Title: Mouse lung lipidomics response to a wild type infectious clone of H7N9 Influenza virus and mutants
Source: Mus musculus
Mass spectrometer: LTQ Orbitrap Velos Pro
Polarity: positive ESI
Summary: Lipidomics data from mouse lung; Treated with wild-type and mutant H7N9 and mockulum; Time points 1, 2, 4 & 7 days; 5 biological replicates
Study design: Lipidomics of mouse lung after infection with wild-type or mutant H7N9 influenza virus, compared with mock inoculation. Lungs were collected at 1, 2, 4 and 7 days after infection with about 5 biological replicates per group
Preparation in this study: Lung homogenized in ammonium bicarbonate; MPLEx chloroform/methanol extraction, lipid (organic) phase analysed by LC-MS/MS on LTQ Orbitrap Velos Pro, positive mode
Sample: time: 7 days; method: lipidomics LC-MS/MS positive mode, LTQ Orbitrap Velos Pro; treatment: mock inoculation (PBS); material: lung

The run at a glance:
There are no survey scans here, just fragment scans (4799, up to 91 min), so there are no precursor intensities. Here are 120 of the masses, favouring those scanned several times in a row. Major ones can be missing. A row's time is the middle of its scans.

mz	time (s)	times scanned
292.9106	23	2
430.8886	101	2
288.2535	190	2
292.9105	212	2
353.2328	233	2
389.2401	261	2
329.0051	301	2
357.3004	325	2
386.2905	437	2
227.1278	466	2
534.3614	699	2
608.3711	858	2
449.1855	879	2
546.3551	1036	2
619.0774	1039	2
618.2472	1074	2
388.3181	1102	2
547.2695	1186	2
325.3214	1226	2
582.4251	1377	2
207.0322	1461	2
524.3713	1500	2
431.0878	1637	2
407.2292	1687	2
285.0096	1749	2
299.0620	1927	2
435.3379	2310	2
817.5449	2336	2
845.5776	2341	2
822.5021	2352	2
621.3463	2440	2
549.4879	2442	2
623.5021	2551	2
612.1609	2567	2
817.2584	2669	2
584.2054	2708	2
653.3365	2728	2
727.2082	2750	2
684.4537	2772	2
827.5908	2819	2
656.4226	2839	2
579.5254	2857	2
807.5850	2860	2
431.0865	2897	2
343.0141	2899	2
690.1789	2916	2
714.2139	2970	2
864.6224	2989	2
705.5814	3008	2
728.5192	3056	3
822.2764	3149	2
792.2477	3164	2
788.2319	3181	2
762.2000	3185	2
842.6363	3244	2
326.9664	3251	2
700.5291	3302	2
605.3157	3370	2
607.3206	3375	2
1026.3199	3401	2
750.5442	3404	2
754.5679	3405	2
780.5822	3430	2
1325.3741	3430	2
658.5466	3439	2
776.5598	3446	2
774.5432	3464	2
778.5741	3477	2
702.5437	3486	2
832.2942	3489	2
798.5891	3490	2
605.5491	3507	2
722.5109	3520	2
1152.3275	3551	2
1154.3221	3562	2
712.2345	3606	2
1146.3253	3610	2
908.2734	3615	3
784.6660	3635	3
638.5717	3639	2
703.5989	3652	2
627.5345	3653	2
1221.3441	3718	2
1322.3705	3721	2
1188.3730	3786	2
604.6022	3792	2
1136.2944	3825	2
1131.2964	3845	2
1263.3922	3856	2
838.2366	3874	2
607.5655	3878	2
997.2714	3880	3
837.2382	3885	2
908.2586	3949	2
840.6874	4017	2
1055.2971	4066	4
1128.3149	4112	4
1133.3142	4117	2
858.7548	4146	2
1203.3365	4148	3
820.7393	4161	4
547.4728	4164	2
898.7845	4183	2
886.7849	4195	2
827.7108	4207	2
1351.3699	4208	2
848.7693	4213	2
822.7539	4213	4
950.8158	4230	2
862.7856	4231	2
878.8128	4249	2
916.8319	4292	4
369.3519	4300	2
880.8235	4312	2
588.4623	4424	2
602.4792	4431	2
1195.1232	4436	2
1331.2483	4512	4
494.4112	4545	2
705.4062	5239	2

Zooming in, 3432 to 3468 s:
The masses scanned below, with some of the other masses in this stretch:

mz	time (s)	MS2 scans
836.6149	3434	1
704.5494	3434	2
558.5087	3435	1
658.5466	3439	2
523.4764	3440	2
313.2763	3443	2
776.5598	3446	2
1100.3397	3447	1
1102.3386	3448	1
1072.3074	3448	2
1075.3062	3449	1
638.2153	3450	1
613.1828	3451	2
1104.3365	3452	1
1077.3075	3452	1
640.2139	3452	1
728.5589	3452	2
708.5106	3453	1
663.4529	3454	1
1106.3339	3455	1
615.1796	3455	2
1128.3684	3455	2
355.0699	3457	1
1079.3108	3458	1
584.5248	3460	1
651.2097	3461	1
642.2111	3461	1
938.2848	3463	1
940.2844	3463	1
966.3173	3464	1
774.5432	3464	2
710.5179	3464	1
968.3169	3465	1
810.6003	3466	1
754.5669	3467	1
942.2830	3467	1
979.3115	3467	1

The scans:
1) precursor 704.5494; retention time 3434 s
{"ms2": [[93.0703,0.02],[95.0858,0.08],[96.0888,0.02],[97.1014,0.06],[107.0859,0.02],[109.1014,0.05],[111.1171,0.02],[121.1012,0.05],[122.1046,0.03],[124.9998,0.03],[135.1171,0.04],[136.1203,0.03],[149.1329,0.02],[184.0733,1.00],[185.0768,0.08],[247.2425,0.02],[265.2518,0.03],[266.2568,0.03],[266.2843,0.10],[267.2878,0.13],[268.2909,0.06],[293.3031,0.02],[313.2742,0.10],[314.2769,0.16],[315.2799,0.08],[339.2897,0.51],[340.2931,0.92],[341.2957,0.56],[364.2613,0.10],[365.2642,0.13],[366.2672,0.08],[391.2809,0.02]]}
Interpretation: Small ions: 121.1012 C9H13+, 97.1014 C7H13+, 95.0858 C7H11+.

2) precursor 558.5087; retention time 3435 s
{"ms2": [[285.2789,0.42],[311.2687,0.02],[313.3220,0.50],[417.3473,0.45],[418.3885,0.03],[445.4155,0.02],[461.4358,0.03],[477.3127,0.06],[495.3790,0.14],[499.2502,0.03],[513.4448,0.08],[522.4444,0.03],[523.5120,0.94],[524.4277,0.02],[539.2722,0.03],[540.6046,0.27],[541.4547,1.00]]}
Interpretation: Ion formula probably C33H68NO5+. Much of the strong signal is not assigned to this ion.

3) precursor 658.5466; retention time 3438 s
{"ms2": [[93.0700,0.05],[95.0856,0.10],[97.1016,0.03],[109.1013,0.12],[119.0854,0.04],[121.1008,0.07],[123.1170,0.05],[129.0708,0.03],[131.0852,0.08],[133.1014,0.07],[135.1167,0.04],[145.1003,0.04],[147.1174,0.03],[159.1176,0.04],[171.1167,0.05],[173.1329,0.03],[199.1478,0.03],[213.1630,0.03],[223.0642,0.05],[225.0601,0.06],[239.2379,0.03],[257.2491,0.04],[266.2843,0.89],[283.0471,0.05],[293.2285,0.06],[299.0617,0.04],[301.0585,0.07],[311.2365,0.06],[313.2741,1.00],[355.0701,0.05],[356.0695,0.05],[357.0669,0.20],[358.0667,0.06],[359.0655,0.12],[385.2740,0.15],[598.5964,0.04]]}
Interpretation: Small ions: 133.1014 C10H13+, 131.0852 C10H11+, 121.1008 C9H13+, 109.1013 C8H13+, 95.0856 C7H11+.

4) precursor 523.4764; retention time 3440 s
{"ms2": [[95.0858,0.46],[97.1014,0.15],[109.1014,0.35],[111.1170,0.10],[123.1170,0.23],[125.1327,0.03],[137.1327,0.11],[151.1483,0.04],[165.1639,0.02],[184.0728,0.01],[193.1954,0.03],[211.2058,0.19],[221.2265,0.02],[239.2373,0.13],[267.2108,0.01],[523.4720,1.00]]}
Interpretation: Small ions: 151.1483 C11H19+, 137.1327 C10H17+, 125.1327 C9H17+, 123.1170 C9H15+, 111.1170 C8H15+, 109.1014 C8H13+, 97.1014 C7H13+, 95.0858 C7H11+.

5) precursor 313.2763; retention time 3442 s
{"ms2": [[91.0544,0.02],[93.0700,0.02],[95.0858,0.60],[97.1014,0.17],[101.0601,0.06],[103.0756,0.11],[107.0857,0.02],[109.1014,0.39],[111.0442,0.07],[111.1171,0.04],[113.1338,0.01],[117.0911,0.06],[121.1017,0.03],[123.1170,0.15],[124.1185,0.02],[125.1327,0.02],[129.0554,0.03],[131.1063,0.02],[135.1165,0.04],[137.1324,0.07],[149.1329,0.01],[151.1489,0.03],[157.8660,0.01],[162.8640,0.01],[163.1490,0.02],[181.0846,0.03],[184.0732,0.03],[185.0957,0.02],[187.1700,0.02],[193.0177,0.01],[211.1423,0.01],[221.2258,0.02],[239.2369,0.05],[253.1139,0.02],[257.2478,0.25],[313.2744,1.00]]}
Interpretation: Small ions: 151.1489 C11H19+, 111.1171 C8H15+, 111.0442 C6H7O2+, 109.1014 C8H13+, 103.0756 C5H11O2+, 101.0601 C5H9O2+, 97.1014 C7H13+, 95.0858 C7H11+.

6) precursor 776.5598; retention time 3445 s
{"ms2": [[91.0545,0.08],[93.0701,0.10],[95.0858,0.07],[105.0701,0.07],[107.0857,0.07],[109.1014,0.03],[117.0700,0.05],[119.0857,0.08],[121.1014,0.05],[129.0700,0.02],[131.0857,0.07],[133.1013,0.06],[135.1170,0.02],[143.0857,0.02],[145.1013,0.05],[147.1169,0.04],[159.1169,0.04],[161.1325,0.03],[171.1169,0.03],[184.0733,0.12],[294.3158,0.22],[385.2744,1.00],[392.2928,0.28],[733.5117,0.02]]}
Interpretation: Composition C45H79NO7P+; not identified further. (p = 1.00). Class: Glycerophospholipids.
Peak formulas, by exact mass:
  91.0545 C7H7+
  93.0701 C7H9+
  95.0858 C7H11+
  105.0701 C8H9+
  107.0857 C8H11+
  117.0700 C9H9+
  119.0857 C9H11+
  121.1014 C9H13+
  131.0857 C10H11+
  133.1013 C10H13+
  145.1013 C11H13+
  184.0733 C5H15NO4P+
  294.3158 C20H40N+
  385.2744 C25H37O3+
  392.2928 C20H43NO4P+

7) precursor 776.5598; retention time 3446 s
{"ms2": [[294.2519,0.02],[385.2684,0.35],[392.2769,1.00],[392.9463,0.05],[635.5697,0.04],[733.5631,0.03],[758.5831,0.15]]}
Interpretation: Composition C45H79NO7P+; not identified further. This scan alone may not settle the call.

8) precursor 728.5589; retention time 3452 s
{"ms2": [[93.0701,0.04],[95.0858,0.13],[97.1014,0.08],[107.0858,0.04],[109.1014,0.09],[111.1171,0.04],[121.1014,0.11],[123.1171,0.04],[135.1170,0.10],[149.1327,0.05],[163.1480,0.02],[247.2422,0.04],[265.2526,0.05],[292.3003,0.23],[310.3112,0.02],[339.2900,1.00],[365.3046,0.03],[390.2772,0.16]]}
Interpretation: Likely formula C41H78NO7P ([M+H]+, ion C41H79NO7P+). (p = 0.94). Class: Glycerophospholipids.
Peak formulas, by exact mass:
  95.0858 C7H11+
  97.1014 C7H13+
  107.0858 C8H11+
  109.1014 C8H13+
  111.1171 C8H15+
  121.1014 C9H13+
  135.1170 C10H15+
  149.1327 C11H17+
  265.2526 C18H33O+
  292.3003 C20H38N+
  339.2900 C21H39O3+
  390.2772 C20H41NO4P+

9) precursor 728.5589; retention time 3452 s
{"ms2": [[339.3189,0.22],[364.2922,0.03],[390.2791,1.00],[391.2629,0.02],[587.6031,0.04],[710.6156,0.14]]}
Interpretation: Likely the lipid PE 36:1 (C41H80NO8P, [M+H-H2O]+). (p = 0.72).
Peak formulas, by exact mass:
  390.2791 C27H36NO+

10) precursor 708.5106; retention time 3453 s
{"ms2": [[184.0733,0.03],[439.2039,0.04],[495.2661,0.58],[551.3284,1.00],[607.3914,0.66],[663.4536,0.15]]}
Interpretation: Losses from the precursor: C2H7N to 663.4536. Tentative formulas, best first: C44H71NO4P+ 0.10.

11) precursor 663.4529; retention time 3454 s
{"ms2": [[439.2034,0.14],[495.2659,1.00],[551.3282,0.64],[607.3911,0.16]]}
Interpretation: Likely Tris(2,4-di-tert-butylphenyl)phosphate, CC(C)(C)c1ccc(OP(=O)(Oc2ccc(C(C)(C)C)cc2C(C)(C)C)Oc2ccc(C(C)(C)C)cc2C(C)(C)C)c(C(C)(C)C)c1 (C42H63O4P, [M+H]+). (p = 0.80). Class: Organic phosphoric acids and derivatives.
Possible structures for C42H63O4P [M+H]+ (probability):
  80% Tris(2,4-di-tert-butylphenyl)phosphate, CC(C)(C)c1ccc(OP(=O)(Oc2ccc(C(C)(C)C)cc2C(C)(C)C)Oc2ccc(C(C)(C)C)cc2C(C)(C)C)c(C(C)(C)C)c1
  4% tris(3,5-ditert-butylphenyl) phosphate, CC(C)(C)c1cc(OP(=O)(Oc2cc(C(C)(C)C)cc(C(C)(C)C)c2)Oc2cc(C(C)(C)C)cc(C(C)(C)C)c2)cc(C(C)(C)C)c1
  16% not listed
Peak formulas, by exact mass:
  439.2034 C26H32O4P+
  495.2659 C30H40O4P+ loss of C12H24
  551.3282 C34H48O4P+ loss of C8H16
  607.3911 C38H56O4P+ loss of C4H8

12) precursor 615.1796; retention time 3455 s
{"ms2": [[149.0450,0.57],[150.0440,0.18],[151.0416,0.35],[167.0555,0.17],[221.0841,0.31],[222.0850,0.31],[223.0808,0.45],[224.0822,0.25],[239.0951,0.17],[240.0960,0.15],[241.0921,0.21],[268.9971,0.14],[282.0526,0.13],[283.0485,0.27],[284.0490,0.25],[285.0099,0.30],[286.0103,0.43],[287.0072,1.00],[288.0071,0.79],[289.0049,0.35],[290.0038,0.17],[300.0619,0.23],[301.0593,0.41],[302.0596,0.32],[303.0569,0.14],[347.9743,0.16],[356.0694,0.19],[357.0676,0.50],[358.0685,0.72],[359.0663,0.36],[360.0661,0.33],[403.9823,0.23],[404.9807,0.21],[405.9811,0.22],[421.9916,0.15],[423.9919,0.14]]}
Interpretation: Tentative formulas, best first: C27H32N2NaO13+ 0.26.

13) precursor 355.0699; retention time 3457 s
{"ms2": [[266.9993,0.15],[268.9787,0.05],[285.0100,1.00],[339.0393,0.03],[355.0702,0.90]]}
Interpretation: Likely siloxane background ion. (p = 0.95)

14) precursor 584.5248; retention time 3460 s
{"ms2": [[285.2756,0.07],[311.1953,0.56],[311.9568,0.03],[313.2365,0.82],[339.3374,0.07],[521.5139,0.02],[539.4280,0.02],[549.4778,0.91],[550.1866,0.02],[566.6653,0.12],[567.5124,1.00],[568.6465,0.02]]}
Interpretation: Composition C35H70NO5+; not identified further.

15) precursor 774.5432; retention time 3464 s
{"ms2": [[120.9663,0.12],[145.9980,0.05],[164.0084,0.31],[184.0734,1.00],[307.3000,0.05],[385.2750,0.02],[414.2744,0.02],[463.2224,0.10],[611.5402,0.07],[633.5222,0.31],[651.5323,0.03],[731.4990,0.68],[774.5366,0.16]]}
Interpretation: Formula only (level 4): ion C45H77NO7P+; adduct uncertain.
Peak formulas, by exact mass:
  184.0734 C5H15NO4P+
  307.3000 C21H39O+
  611.5402 C41H71O3+ loss of C4H6NO4P
  731.4990 C43H72O7P+ loss of C2H5N
  774.5366 C45H77NO7P+ (precursor)

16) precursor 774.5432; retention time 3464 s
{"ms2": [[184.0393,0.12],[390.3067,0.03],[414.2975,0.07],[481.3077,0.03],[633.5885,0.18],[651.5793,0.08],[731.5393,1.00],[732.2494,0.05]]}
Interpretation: A weak lead: PE O-38:5, C43H78NO7P, [M+Na]+. Another ion of the same compound would help confirm this. (p = 0.55).
Peak formulas, by exact mass:
  184.0393 C11H6NO2+
  731.5393 C42H77NaO6P+ loss of HNCO

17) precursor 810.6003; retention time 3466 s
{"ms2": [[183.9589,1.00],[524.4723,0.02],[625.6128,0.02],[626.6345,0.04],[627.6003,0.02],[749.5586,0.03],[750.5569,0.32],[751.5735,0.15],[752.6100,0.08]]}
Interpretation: Ion formula probably C46H85NO8P+. This scan alone may not settle the call. Much of the strong signal is not assigned to this ion.

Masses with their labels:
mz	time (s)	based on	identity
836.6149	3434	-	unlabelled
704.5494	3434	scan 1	unlabelled
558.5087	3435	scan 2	tentatively C33H68NO5+ (the spectrum may be mixed)
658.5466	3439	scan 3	unlabelled
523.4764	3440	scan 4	unlabelled
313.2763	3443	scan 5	unlabelled
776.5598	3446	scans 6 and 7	C45H79NO7P+
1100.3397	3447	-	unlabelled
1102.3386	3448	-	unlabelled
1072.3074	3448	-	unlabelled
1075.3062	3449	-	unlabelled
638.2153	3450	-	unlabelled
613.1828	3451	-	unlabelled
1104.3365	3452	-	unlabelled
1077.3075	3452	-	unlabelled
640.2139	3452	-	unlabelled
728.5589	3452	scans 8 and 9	likely PE 36:1, C41H80NO8P [M+H-H2O]+
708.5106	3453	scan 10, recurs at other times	unlabelled (perhaps background, or a peak's tail)
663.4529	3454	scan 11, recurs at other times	likely Tris(2,4-di-tert-butylphenyl)phosphate, C42H63O4P [M+H]+, usually a lab contaminant (perhaps background, or a peak's tail)
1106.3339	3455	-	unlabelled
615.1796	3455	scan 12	unlabelled
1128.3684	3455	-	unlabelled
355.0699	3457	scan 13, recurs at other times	probably a siloxane background ion (perhaps background, or a peak's tail)
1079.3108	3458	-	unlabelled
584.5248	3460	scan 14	probably C35H70NO5+
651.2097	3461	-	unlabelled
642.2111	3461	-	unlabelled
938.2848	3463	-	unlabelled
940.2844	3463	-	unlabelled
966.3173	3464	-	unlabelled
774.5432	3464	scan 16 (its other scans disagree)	tentatively PE O-38:5, C43H78NO7P [M+Na]+
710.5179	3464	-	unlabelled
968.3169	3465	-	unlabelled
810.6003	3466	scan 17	tentatively C46H85NO8P+ (the spectrum may be mixed)
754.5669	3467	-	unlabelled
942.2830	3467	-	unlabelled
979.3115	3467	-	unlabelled